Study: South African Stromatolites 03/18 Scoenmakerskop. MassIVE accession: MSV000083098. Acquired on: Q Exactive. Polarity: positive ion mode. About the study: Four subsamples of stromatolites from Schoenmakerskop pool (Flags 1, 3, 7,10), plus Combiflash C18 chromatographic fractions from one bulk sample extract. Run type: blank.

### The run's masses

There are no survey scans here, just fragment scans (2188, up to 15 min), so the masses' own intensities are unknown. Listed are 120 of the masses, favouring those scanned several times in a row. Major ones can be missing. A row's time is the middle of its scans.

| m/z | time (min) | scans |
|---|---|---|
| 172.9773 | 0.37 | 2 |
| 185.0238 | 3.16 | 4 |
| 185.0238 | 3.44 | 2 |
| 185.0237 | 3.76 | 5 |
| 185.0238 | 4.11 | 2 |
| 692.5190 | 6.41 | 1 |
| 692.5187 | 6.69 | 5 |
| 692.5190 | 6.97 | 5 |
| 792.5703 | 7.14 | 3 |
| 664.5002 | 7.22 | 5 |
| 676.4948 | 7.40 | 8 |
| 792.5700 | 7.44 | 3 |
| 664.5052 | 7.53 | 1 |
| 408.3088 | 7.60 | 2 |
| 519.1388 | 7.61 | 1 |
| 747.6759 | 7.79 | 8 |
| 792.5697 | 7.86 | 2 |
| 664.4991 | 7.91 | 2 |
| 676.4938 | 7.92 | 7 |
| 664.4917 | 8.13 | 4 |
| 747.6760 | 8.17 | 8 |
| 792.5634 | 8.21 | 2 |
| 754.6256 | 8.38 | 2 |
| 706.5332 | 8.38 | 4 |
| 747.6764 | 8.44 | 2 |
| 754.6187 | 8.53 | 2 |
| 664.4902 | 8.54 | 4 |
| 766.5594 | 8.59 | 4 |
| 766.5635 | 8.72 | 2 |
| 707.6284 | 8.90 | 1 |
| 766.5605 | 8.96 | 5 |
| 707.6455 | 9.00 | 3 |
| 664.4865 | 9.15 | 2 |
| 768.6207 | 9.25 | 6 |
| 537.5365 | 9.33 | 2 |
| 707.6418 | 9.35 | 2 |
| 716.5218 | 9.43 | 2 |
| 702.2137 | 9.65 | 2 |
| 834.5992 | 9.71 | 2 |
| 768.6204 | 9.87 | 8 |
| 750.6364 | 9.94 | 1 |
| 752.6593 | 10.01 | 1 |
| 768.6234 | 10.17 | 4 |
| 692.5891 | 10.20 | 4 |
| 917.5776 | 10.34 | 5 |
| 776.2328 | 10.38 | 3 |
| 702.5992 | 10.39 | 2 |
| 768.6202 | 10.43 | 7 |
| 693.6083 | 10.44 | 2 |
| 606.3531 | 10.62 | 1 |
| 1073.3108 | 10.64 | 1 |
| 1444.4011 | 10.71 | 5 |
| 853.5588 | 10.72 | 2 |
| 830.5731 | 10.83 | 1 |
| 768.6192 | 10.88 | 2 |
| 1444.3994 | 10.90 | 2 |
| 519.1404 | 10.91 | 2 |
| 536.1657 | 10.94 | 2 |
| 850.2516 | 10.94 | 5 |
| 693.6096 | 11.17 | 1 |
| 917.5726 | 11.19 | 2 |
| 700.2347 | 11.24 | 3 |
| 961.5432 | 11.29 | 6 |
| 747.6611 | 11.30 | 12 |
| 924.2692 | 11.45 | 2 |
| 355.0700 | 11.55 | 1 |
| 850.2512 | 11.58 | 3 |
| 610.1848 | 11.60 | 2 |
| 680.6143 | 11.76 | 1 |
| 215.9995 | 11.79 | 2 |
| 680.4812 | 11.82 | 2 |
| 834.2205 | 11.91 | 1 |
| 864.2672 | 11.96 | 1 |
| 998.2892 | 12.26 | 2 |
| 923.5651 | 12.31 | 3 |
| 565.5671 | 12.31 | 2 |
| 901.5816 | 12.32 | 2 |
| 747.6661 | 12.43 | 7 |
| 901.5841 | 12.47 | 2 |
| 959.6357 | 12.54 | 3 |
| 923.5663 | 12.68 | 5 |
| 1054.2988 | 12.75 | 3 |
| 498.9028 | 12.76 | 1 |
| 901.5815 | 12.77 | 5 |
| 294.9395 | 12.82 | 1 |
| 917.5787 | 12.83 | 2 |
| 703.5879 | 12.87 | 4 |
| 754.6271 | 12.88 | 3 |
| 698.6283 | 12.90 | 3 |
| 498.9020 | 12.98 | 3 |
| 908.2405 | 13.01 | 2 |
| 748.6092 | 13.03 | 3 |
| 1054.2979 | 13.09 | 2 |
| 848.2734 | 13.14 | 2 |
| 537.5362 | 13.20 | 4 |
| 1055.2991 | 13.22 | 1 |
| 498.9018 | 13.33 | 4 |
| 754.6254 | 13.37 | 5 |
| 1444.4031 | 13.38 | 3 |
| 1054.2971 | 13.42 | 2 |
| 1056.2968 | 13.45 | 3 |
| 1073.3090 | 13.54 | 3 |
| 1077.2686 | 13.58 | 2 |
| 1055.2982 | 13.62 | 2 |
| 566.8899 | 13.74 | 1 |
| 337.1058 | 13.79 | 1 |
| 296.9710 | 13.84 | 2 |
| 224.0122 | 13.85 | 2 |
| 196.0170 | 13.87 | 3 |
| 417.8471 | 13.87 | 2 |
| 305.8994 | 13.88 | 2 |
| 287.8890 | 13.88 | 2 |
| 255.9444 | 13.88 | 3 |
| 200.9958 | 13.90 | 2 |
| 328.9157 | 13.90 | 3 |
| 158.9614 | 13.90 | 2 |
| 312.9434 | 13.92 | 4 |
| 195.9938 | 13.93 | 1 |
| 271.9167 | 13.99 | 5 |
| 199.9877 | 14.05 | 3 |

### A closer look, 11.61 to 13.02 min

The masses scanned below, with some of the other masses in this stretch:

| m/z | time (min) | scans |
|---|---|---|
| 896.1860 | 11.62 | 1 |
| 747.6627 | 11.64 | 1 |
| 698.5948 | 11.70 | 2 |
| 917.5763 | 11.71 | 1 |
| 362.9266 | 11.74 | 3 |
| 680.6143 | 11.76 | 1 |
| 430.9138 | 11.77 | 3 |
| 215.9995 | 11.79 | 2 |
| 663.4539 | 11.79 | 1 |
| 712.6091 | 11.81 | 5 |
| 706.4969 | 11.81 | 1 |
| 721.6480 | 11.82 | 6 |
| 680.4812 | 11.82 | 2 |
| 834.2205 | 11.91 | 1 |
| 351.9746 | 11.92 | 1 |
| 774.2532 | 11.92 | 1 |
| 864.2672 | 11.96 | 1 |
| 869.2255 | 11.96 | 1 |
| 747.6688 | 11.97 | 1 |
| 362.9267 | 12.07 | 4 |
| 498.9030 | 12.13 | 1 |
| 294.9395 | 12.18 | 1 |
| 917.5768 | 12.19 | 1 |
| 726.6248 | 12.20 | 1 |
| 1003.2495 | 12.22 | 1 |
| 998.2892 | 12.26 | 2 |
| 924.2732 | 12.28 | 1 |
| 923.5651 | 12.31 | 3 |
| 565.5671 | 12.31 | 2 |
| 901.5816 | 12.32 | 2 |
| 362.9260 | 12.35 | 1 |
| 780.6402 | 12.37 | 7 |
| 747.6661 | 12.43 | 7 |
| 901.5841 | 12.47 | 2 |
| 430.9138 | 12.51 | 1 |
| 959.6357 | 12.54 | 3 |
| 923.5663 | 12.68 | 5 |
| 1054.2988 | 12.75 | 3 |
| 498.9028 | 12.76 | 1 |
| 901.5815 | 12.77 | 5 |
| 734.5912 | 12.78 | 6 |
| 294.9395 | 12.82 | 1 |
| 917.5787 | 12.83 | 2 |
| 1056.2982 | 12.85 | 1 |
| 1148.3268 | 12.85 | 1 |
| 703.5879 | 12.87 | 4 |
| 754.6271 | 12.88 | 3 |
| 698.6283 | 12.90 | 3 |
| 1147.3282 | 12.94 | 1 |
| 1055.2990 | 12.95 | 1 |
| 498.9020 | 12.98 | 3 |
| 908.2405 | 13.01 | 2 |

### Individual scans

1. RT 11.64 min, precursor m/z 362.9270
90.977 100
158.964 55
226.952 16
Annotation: Likely salt cluster ion. (p = 0.94)

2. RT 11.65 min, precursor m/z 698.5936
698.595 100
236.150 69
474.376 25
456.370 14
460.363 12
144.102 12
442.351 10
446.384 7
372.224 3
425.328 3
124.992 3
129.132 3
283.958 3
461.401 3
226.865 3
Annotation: DGTS or DGTA betaine lipid; DGTS 31:0; C41H79NO7; [M+H]+.
Peak assignments: 698.595: precursor | 474.376: C26H52NO6+ | 460.363: C25H50NO6+ | 456.370: C26H50NO5+ | 446.384: C25H52NO5+ | 442.351: C25H48NO5+ | 425.328: C25H45O5+ | 236.150: C10H22NO5+ | 144.102: C7H14NO2+

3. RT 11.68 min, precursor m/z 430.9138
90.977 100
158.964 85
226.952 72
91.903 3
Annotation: Likely salt cluster ion. (p = 0.80)

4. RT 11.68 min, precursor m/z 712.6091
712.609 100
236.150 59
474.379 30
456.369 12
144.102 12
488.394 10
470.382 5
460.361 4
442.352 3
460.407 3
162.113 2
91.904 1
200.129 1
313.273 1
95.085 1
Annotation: DGTS or DGTA betaine lipid; DGTS 32:0; C42H81NO7; [M+H]+.
Peak assignments: 712.609: precursor | 488.394: C27H54NO6+ | 474.379: C26H52NO6+ | 470.382: C27H52NO5+ | 460.361: C25H50NO6+ | 456.369: C26H50NO5+ | 442.352: C25H48NO5+ | 236.150: C10H22NO5+ | 144.102: C7H14NO2+

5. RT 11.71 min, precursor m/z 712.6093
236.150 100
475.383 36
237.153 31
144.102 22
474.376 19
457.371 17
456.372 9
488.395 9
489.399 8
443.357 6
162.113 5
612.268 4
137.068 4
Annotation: Fragments are those of a DGTS or DGTA betaine lipid. Mass fits DGTS 32:0, C42H81NO7, as [M+H]+.
Peak assignments: 488.395: C27H54NO6+ | 456.372: C26H50NO5+ | 236.150: C10H22NO5+ | 162.113: C7H16NO3+ | 144.102: C7H14NO2+

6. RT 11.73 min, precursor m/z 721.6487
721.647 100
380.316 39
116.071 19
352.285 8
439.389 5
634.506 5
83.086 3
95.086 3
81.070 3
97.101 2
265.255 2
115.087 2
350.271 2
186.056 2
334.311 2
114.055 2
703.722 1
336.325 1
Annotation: By mass alone: 116.071 C5H10NO2+, 115.087 C5H11N2O+, 97.101 C7H13+, 95.086 C7H11+, 83.086 C6H11+, 81.070 C6H9+. No confident formula. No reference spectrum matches.

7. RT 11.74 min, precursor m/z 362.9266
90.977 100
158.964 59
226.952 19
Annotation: Likely salt cluster ion. (p = 0.80)

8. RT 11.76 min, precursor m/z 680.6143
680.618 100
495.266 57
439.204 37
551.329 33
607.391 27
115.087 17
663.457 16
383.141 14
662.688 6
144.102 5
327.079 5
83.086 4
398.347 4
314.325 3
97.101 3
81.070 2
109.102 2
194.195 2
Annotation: By mass alone: 115.087 C5H11N2O+, 83.086 C6H11+. No confident formula. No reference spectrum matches.

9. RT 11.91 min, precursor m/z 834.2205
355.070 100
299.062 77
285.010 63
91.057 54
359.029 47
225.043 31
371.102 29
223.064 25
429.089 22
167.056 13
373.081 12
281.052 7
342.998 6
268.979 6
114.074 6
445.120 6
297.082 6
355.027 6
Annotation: Likely siloxane background ion. (p = 0.95)

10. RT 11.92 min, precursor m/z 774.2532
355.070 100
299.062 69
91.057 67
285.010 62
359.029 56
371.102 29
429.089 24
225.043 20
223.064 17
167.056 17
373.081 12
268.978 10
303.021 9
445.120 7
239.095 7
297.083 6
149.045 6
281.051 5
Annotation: Likely siloxane background ion. (p = 0.95)

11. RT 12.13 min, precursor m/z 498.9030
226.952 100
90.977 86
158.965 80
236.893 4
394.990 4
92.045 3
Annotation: Likely salt cluster ion. (p = 0.96)

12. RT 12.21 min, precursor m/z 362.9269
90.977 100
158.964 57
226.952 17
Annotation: Likely salt cluster ion. (p = 0.94)

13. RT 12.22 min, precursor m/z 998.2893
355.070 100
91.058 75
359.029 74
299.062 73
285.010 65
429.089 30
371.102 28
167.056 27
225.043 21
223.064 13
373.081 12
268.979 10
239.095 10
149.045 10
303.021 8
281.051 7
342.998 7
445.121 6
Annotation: Likely siloxane background ion. (p = 0.95)

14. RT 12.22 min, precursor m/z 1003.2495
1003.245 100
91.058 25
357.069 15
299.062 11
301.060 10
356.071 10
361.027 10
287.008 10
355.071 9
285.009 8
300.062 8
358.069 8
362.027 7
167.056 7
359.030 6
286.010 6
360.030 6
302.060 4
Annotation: No confident formula. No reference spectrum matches.

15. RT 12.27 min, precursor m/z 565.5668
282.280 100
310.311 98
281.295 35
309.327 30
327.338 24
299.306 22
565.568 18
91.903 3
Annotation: [M+H]+ of C36H72N2O2; probably N-[2-(hexadecanoylamino)ethyl]octadecanamide, CCCCCCCCCCCCCCCCCC(=O)NCCNC(=O)CCCCCCCCCCCCCCC or a near isomer. (p = 0.73). Likely class: Fatty Acyls.
Peak assignments: 565.568: precursor | 327.338: C20H43N2O+ | 310.311: C20H40NO+ | 309.327: C20H41N2+ | 299.306: C18H39N2O+ | 282.280: C18H36NO+ | 281.295: C18H37N2+

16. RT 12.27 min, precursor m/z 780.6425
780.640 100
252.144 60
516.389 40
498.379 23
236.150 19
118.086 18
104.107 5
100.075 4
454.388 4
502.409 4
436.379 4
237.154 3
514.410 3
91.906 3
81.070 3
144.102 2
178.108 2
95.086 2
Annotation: By mass alone: 118.086 C5H12NO2+, 104.107 C5H14NO+. No confident formula. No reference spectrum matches.

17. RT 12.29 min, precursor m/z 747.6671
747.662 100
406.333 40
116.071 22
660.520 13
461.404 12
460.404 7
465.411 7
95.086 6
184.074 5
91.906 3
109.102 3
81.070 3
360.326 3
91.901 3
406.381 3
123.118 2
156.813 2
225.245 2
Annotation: By mass alone: 123.118 C9H15+, 116.071 C5H10NO2+, 109.102 C8H13+, 95.086 C7H11+, 81.070 C6H9+. No confident formula. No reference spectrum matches.

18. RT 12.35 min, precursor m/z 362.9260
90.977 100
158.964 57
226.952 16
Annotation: Likely salt cluster ion. (p = 0.94)

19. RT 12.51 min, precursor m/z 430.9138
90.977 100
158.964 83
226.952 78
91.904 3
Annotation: Likely salt cluster ion. (p = 0.80)

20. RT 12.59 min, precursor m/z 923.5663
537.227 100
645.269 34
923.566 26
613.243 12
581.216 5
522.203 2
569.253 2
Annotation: Likely formula C56H76N4O6 ([M+Na]+, ion C56H76N4NaO6+). Another ion of the same compound would help confirm this. (p = 0.87).
Peak assignments: 923.566: precursor | 613.243: C35H34N4NaO5+ | 581.216: C34H30N4NaO4+

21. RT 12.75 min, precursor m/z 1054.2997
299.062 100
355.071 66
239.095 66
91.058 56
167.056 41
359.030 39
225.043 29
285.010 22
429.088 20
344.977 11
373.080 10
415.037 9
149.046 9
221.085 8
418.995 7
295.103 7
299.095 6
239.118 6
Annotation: Likely siloxane background ion. (p = 0.95)

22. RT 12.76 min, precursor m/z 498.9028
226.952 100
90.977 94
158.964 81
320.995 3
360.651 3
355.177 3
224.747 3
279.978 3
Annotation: Likely salt cluster ion. (p = 0.96)

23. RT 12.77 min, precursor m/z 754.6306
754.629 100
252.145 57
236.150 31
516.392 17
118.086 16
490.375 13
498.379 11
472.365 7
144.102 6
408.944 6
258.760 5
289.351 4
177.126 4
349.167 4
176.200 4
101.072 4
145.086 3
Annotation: By mass alone: 118.086 C5H12NO2+, 101.072 C4H9N2O+. Ranked ion formulas (unconfirmed): C43H84N3O7+ 0.13. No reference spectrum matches.

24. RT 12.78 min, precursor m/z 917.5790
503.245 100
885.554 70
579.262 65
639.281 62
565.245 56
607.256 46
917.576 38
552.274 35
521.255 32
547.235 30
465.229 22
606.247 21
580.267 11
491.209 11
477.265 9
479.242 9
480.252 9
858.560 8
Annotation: Best ion formula, uncertain: C56H77N4O7+. (p = 0.54).
Peak assignments: 917.576: precursor | 885.554: C55H73N4O6+ | 639.281: C36H39N4O7+ | 607.256: C35H35N4O6+ | 606.247: C37H36NO7+ | 579.262: C34H35N4O5+ | 565.245: C33H33N4O5+ | 547.235: C33H31N4O4+
Ranked candidates for C56H76N4O7 [M+H]+: C=Cc1c(C)c2cc3nc(c4c5nc(cc6[nH]c(cc1[nH]2)c(C)c6CC)C(C)=C5C(=O)OC4(OC)C(=O)OC)C(CCC(=O)OCC=C(C)CCCC(C)CCCC(C)CCCC(C)C)C3C, p=27% | C=Cc1c2[nH]c(c1C)C=C1N=C(C(=C(O)C(=O)OC)C3=NC(=CC4=NC(=C2)C(C)=C4CC)C(C)=C3C(=O)OC)C(CCC(=O)OCC=C(C)CCCC(C)CCCC(C)CCCC(C)C)C1C, p=4% | other, p=69%

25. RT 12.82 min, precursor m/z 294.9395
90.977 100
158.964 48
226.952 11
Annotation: Likely salt cluster ion. (p = 0.80)

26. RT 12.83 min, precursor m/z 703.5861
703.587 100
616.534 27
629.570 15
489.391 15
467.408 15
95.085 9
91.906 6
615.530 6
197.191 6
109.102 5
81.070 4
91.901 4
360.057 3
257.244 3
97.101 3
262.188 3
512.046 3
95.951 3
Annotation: The ion is C42H80NaO6+. (p = 0.99). Likely class: Glycerolipids.
Peak assignments: 703.587: precursor | 629.570: C38H77O6+ | 615.530: C38H72NaO4+ | 489.391: C29H54NaO4+ | 197.191: C13H25O+ | 109.102: C8H13+ | 97.101: C7H13+ | 95.085: C7H11+ | 81.070: C6H9+

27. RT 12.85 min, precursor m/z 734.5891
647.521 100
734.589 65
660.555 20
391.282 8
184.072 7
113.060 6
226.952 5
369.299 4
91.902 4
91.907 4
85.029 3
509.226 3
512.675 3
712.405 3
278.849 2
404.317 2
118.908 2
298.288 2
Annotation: Ranked ion formulas (unconfirmed): C42H81NNaO7+ 0.12. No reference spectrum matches.

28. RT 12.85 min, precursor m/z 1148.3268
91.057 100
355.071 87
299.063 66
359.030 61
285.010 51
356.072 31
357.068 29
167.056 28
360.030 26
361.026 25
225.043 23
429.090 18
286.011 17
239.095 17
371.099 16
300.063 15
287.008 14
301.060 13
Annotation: Likely siloxane background ion. (p = 0.95)

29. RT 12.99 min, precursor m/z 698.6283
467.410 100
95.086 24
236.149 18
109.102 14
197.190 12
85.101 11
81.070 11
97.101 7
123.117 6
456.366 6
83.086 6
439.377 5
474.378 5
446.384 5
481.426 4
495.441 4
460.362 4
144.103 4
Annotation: triacylglycerol; TG 39:0; C42H80O6; [M+NH4]+.
Peak assignments: 495.441: C31H59O4+ | 481.426: C30H57O4+ | 474.378: C26H52NO6+ | 467.410: C29H55O4+ | 460.362: C25H50NO6+ | 456.366: C26H50NO5+ | 446.384: C25H52NO5+ | 439.377: C27H51O4+ | 236.149: C10H22NO5+ | 197.190: C13H25O+ | 123.117: C9H15+ | 109.102: C8H13+ | 97.101: C7H13+ | 95.086: C7H11+ | 85.101: C6H13+ | 83.086: C6H11+ | 81.070: C6H9+

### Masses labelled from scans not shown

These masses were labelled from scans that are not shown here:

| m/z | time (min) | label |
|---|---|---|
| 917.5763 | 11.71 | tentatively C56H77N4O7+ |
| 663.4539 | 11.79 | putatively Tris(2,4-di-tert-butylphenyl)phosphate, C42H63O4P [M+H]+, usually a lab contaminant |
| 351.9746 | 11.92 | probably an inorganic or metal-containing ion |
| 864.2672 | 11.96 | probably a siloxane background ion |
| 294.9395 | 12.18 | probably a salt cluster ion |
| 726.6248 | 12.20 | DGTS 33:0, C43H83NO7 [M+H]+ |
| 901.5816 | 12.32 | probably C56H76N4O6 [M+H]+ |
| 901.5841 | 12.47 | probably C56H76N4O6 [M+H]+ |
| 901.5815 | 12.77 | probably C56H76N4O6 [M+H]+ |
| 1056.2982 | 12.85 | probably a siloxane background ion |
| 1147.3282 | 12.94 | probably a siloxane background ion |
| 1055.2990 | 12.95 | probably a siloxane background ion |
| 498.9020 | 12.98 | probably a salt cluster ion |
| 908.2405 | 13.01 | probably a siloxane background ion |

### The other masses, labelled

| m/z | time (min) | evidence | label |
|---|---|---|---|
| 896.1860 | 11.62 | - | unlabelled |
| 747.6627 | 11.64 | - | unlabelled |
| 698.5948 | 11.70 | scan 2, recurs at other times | DGTS 31:0, C41H79NO7 [M+H]+ (perhaps background, or a peak's tail) |
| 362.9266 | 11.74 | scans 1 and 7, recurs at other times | probably a salt cluster ion (perhaps background, or a peak's tail) |
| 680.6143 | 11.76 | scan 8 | unlabelled |
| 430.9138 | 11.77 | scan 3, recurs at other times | probably a salt cluster ion (perhaps background, or a peak's tail) |
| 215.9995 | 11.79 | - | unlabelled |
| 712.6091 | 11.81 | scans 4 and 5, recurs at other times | DGTS 32:0, C42H81NO7 [M+H]+ (perhaps background, or a peak's tail) |
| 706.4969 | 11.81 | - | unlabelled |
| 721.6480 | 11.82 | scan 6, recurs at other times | unlabelled (perhaps background, or a peak's tail) |
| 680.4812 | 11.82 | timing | probably [M+NH4]+ of the molecule that gives 663.4539 (putatively Tris(2,4-di-tert-butylphenyl)phosphate), usually a lab contaminant |
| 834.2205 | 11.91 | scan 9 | probably a siloxane background ion |
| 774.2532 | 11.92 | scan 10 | probably a siloxane background ion |
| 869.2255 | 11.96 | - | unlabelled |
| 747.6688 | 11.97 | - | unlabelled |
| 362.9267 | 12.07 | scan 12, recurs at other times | probably a salt cluster ion (perhaps background, or a peak's tail) |
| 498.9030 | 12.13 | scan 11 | probably a salt cluster ion |
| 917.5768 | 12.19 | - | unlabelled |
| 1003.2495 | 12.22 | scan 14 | unlabelled |
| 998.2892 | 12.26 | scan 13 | probably a siloxane background ion |
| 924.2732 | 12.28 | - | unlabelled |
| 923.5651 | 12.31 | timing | probably [M+Na]+ of the molecule that gives 901.5816 (C56H76N4O6) |
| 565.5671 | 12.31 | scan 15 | likely N-[2-(hexadecanoylamino)ethyl]octadecanamide or an isomer, C36H72N2O2 [M+H]+, usually a lab contaminant |
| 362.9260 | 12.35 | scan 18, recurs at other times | probably a salt cluster ion (perhaps background, or a peak's tail) |
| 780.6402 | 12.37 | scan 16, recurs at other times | unlabelled (perhaps background, or a peak's tail) |
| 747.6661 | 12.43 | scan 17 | unlabelled |
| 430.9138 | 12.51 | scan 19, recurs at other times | probably a salt cluster ion (perhaps background, or a peak's tail) |
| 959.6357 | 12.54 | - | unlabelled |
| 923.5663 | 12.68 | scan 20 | probably C56H76N4O6 [M+Na]+ |
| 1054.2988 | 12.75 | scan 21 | probably a siloxane background ion |
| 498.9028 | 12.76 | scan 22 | probably a salt cluster ion |
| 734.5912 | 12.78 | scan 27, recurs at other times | unlabelled (perhaps background, or a peak's tail) |
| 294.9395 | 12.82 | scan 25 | probably a salt cluster ion |
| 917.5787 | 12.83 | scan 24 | tentatively C56H77N4O7+ |
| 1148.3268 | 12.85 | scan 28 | probably a siloxane background ion |
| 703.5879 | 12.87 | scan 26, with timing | probably [M+Na]+ of the molecule that gives 698.6283 (TG 39:0) |
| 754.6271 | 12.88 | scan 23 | unlabelled |
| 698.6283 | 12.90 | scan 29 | TG 39:0, C42H80O6 [M+NH4]+ |

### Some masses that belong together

- At 11.79 min, 2 masses probably come from one molecule, putatively Tris(2,4-di-tert-butylphenyl)phosphate (C42H63O4P), usually a lab contaminant: 663.4539 [M+H]+ and 680.4812 [M+NH4]+.
- At 12.32 min, 2 masses probably come from one molecule, C56H76N4O6: 901.5816 [M+H]+ and 923.5651 [M+Na]+.
- At 12.90 min, 2 masses probably come from one molecule, TG 39:0 (C42H80O6): 698.6283 [M+NH4]+ and 703.5879 [M+Na]+.